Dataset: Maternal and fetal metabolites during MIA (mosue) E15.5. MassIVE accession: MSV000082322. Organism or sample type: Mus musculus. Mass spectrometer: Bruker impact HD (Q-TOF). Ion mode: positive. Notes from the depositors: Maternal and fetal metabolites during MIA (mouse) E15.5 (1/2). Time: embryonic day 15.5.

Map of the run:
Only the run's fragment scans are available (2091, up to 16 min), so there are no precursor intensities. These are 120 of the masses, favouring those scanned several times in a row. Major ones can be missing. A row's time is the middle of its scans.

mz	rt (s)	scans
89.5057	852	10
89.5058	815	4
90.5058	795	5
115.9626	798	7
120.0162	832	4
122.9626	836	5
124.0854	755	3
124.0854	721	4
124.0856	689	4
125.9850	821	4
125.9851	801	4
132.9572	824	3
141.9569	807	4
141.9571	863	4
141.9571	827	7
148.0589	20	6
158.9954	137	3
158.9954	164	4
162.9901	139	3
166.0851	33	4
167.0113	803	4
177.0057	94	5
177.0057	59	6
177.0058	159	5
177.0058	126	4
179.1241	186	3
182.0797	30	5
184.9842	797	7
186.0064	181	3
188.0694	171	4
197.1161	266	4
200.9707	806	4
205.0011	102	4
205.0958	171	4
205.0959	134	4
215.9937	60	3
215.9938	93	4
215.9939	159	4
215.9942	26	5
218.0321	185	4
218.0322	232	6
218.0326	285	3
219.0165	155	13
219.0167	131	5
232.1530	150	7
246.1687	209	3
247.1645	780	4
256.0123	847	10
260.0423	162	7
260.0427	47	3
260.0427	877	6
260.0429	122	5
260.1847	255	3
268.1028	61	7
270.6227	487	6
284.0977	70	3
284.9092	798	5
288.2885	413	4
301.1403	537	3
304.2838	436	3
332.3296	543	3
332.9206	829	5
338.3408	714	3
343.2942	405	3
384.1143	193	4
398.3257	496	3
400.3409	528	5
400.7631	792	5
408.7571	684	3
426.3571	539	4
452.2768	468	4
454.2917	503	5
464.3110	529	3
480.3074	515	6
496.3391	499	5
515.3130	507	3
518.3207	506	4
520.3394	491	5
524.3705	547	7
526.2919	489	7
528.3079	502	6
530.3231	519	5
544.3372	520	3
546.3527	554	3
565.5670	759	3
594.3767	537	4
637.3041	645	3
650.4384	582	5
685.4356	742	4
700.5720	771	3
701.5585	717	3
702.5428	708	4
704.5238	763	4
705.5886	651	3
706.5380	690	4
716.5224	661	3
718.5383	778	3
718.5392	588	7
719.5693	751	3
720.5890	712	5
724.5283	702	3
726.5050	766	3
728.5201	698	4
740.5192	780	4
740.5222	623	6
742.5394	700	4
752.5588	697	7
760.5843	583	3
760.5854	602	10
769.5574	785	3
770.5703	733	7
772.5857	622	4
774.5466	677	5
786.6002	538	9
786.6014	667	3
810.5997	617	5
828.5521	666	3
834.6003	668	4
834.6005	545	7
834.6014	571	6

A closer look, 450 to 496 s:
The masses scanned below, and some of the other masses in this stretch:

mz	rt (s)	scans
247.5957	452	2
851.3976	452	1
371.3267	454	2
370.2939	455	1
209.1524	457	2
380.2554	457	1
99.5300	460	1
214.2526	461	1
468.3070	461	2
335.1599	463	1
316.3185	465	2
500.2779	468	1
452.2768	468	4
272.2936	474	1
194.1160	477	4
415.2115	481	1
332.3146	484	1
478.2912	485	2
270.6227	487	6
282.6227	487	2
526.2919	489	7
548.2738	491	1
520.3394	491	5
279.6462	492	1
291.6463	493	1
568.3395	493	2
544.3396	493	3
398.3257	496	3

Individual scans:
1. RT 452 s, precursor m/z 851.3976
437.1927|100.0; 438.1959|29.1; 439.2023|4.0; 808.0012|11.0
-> Ion formula probably C48H60NaO12+. Estimated probability 0.79.

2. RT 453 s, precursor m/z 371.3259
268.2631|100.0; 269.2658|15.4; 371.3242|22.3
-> Ion formula C21H43N2O3+; adduct and structure open. This scan alone may not settle the call. Estimated probability 0.98.
Assigned peaks: 371.3242: C21H43N2O3+ precursor | 268.2631: C17H34NO+

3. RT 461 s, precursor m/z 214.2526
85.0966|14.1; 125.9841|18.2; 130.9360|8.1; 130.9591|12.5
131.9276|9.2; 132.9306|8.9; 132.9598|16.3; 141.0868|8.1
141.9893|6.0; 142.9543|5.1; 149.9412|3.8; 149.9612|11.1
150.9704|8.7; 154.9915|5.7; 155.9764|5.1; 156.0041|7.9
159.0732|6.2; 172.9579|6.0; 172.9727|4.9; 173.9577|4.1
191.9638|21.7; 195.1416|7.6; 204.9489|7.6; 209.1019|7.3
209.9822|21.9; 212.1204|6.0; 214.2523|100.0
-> Ion formula probably C14H32N+.

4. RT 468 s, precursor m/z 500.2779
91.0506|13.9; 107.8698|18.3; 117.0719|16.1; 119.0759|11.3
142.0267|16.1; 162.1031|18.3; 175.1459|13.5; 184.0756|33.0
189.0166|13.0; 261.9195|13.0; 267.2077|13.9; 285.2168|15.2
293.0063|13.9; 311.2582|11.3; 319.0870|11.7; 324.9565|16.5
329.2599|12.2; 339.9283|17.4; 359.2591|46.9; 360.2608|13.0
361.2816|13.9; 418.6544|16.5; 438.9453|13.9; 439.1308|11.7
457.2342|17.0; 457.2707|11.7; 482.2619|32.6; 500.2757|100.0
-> Ion formula C25H43NO7P+; adduct and structure open. This scan alone may not settle the call.

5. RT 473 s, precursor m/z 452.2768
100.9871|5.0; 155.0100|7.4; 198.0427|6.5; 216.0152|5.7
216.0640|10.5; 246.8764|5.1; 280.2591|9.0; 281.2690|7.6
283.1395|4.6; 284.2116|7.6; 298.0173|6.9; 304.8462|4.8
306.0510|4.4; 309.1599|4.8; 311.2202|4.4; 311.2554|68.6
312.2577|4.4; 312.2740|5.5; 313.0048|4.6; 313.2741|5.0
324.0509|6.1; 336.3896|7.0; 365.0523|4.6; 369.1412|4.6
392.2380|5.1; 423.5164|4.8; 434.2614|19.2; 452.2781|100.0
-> Likely the lipid LPE 16:1 (C21H42NO7P, [M+H]+). Estimated probability 0.75.
Assigned peaks: 452.2781: C21H43NO7P+ precursor | 434.2614: C21H41NO6P+ (loss of H2O) | 313.2741: C19H37O3+ | 311.2554: C19H35O3+ | 311.2202: C18H31O4+ | 280.2591: C18H34NO+ | 155.0100: C3H8O5P+ | 100.9871: C3HO4+

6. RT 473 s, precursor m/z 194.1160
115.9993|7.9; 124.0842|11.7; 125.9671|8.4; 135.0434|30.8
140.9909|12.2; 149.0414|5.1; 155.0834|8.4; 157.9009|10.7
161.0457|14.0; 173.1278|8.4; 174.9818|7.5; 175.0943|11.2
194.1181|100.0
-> Ion formula probably C11H16NO2+. This scan alone may not settle the call.

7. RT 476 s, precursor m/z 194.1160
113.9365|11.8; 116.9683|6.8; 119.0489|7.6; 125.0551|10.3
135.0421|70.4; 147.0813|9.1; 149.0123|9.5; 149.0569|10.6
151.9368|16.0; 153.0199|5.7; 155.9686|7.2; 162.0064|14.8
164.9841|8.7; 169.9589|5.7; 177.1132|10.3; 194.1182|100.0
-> Mass differences fit C2H7N to 149.0569, C3H9N to 135.0421. Candidate ion formulas, none certain: C11H16NO2+, score 0.12.

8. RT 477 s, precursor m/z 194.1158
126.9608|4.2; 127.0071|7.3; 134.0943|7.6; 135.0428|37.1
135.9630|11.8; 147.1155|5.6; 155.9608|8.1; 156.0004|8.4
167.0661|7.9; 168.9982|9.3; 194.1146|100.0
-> Ion formula C11H16NO2+; adduct and structure open. This scan alone may not settle the call.

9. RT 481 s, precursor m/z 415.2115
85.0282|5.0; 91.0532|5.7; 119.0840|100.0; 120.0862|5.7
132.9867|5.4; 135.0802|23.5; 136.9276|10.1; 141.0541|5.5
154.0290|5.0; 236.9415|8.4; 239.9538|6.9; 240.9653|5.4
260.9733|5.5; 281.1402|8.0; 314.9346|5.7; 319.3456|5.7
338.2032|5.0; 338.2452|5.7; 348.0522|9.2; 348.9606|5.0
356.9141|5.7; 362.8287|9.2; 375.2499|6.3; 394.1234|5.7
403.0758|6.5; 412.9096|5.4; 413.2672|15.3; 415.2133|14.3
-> Ion formula probably C24H31O6+. This scan alone may not settle the call. Estimated probability 0.84.
Assigned peaks: 415.2133: C24H31O6+ precursor | 141.0541: C7H9O3+ | 135.0802: C9H11O+ | 119.0840: C9H11+ | 91.0532: C7H7+ | 85.0282: C4H5O2+

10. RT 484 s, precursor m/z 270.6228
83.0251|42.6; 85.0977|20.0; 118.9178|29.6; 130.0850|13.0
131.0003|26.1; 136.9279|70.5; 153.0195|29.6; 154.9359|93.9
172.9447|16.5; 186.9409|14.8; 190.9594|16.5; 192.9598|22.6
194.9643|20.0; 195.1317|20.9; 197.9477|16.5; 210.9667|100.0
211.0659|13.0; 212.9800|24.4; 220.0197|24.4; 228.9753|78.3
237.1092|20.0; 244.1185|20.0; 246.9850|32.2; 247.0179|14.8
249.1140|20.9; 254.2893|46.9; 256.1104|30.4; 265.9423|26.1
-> Reads as inorganic or metal-containing ion. This scan alone may not settle the call. Estimated probability 0.75.

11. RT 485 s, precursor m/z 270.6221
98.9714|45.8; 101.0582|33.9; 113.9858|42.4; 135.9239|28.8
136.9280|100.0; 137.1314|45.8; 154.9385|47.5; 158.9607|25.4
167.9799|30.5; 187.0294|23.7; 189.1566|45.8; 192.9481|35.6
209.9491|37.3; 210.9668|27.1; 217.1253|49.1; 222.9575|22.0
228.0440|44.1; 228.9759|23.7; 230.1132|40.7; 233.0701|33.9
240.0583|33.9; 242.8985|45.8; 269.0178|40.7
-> Reads as inorganic or metal-containing ion. This scan alone may not settle the call. Estimated probability 0.71.

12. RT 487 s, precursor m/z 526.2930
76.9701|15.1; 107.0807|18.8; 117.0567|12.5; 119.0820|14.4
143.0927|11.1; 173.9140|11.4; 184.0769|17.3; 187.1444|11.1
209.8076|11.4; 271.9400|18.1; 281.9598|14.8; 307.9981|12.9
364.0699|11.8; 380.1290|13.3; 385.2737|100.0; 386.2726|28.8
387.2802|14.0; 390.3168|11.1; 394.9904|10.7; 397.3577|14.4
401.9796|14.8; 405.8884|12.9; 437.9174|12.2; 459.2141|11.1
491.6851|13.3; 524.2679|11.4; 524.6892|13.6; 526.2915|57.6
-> Ion formula probably C27H45NO7P+.

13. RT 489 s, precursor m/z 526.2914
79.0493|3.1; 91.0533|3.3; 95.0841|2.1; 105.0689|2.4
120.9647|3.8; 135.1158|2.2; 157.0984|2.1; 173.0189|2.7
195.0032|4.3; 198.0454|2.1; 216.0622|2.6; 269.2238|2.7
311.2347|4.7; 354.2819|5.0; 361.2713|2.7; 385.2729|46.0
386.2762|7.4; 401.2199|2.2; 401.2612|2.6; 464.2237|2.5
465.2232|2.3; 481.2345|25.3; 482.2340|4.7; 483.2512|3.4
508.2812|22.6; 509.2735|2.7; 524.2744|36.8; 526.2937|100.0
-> Ion C27H45NO7P+, likely [M+H]+ of C27H44NO7P; structure open. Estimated probability 0.94.
Assigned peaks: 526.2937: C27H45NO7P+ precursor | 508.2812: C27H43NO6P+ (loss of H2O) | 483.2512: C25H40O7P+ (loss of C2H5N) | 481.2345: C25H38O7P+ (loss of C2H7N) | 401.2199: C24H34O3P+ | 385.2729: C25H37O3+ | 361.2713: C23H37O3+ | 269.2238: C20H29+ | 195.0032: C5H8O6P+ | 173.0189: C3H10O6P+ | 135.1158: C10H15+ | 105.0689: C8H9+ | 95.0841: C7H11+ | 91.0533: C7H7+

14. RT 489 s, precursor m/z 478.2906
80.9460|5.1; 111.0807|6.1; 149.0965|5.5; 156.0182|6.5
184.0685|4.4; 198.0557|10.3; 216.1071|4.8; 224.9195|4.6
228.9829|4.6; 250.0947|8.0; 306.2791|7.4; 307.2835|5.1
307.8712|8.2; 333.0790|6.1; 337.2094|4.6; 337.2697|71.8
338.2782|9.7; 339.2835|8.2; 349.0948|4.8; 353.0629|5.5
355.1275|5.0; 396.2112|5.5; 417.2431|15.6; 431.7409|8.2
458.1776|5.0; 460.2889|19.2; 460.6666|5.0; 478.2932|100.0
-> Ion formula probably C23H45NO7P+. Estimated probability 0.82.
Assigned peaks: 478.2932: C23H45NO7P+ precursor | 396.2112: C17H35NO7P+ (loss of C6H10) | 338.2782: C17H41NO3P+ | 337.2697: C21H37O3+ | 337.2094: C16H34O5P+ | 306.2791: C20H36NO+ | 149.0965: C10H13O+ | 111.0807: C7H11O+

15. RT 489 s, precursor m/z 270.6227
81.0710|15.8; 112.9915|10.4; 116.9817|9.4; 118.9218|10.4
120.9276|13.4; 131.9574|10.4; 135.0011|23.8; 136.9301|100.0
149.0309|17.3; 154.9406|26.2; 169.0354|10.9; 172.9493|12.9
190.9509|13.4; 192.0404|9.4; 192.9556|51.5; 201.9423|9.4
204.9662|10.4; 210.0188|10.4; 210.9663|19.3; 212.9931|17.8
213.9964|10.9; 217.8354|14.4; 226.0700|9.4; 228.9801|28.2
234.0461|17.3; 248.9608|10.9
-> Reads as inorganic or metal-containing ion. This scan alone may not settle the call. Estimated probability 0.78.

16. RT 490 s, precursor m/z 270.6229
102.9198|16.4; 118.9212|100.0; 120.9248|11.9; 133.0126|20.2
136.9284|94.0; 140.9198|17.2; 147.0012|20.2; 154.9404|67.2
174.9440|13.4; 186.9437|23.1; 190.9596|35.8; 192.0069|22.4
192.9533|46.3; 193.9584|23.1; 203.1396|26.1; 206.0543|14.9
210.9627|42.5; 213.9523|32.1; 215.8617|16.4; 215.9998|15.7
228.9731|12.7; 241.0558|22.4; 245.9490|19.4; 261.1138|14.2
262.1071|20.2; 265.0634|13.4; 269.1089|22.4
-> Reads as inorganic or metal-containing ion. This scan alone may not settle the call. Estimated probability 0.78.

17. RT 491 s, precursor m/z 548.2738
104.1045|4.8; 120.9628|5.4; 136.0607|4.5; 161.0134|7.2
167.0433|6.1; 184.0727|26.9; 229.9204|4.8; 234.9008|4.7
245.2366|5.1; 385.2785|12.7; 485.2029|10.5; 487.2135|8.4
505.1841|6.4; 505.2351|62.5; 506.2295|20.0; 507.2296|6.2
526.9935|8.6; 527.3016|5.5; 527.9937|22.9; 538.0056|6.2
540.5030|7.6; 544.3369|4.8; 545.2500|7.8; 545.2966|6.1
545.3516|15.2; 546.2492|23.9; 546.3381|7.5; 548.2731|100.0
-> Elutes with scan 13, and together they fit one molecule, C27H44NO7P, as [M+H]+ there and [M+Na]+ here. The ion is then C27H44NNaO7P+.

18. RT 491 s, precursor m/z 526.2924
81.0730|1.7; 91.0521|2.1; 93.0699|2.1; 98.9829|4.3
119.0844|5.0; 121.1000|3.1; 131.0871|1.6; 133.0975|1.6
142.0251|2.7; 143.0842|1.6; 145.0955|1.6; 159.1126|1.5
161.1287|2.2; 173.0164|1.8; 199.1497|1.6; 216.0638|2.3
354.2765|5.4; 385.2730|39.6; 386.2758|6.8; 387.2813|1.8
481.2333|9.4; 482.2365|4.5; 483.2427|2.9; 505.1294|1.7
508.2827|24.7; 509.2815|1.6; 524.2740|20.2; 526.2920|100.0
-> Ion C27H45NO7P+, likely [M+H]+ of C27H44NO7P; structure open. Estimated probability 0.95.
Assigned peaks: 526.2920: C27H45NO7P+ precursor | 508.2827: C27H43NO6P+ (loss of H2O) | 481.2333: C25H38O7P+ (loss of C2H7N) | 385.2730: C25H37O3+ | 216.0638: C12H10NO3+ | 142.0251: C2H9NO4P+ | 121.1000: C9H13+ | 119.0844: C9H11+ | 98.9829: H4O4P+ | 93.0699: C7H9+

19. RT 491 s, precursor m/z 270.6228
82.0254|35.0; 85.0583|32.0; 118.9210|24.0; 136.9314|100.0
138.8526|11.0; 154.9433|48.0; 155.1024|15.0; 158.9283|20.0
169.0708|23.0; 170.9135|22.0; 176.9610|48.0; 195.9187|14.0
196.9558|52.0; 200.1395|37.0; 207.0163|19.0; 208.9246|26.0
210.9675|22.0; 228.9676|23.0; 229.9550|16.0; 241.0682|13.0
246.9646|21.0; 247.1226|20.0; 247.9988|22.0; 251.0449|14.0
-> Reads as inorganic or metal-containing ion. This scan alone may not settle the call. Estimated probability 0.78.

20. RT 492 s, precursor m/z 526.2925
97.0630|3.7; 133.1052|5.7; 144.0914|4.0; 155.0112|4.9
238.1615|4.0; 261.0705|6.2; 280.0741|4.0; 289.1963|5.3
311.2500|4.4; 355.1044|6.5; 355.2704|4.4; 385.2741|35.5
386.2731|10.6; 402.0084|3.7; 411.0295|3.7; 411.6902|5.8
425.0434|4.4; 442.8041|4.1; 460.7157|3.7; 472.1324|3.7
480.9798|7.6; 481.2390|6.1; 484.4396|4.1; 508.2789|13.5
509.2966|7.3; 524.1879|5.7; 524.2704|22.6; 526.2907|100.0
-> Fragments are those of a lysophosphatidylethanolamine. Mass fits LPE 22:6, C27H44NO7P, as [M+H]+. The chain is known only by its carbons and double bonds.
Assigned peaks: 526.2907: C27H45NO7P+ precursor | 508.2789: C27H43NO6P+ (loss of H2O) | 385.2741: C25H37O3+ | 97.0630: C6H9O+

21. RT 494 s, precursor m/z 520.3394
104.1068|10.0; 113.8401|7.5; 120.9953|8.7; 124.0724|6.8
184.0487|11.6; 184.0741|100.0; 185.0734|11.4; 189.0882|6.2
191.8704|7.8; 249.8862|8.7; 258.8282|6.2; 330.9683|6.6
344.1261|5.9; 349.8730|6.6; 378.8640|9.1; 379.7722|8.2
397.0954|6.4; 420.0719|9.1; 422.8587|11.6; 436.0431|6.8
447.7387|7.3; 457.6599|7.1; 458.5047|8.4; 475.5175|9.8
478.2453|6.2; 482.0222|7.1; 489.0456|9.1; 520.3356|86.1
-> LPC 18:2, C26H50NO7P, [M+H]+; lysophosphatidylcholine by its class-specific fragments.
Assigned peaks: 520.3356: C26H51NO7P+ precursor | 189.0882: C12H13O2+ | 104.1068: C5H14NO+

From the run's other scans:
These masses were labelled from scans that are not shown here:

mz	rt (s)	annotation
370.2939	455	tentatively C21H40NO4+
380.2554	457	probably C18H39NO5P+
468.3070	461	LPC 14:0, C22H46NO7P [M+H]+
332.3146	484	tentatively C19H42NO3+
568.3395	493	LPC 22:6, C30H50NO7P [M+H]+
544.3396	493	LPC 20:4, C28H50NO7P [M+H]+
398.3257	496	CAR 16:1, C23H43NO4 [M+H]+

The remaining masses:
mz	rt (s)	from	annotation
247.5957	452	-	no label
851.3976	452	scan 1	tentatively C48H60NaO12+
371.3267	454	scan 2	probably C21H43N2O3+
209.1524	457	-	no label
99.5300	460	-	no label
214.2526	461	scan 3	tentatively C14H32N+
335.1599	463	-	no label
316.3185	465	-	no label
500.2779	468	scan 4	probably C25H43NO7P+
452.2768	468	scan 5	likely LPE 16:1, C21H42NO7P [M+H]+
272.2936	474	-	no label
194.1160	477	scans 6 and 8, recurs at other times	tentatively C11H16NO2+ (perhaps background, or a peak's tail)
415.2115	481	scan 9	tentatively C24H31O6+
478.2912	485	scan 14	tentatively C23H45NO7P+
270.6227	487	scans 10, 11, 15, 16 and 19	probably an inorganic or metal-containing ion
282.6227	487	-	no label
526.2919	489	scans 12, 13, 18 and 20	LPE 22:6, C27H44NO7P [M+H]+
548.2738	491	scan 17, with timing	probably [M+Na]+ of the molecule that gives 526.2919 (LPE 22:6)
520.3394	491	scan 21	LPC 18:2, C26H50NO7P [M+H]+
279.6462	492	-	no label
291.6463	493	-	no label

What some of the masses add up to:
- At 489 s, 2 masses probably come from one molecule, LPE 22:6 (C27H44NO7P): 526.2919 [M+H]+ and 548.2738 [M+Na]+.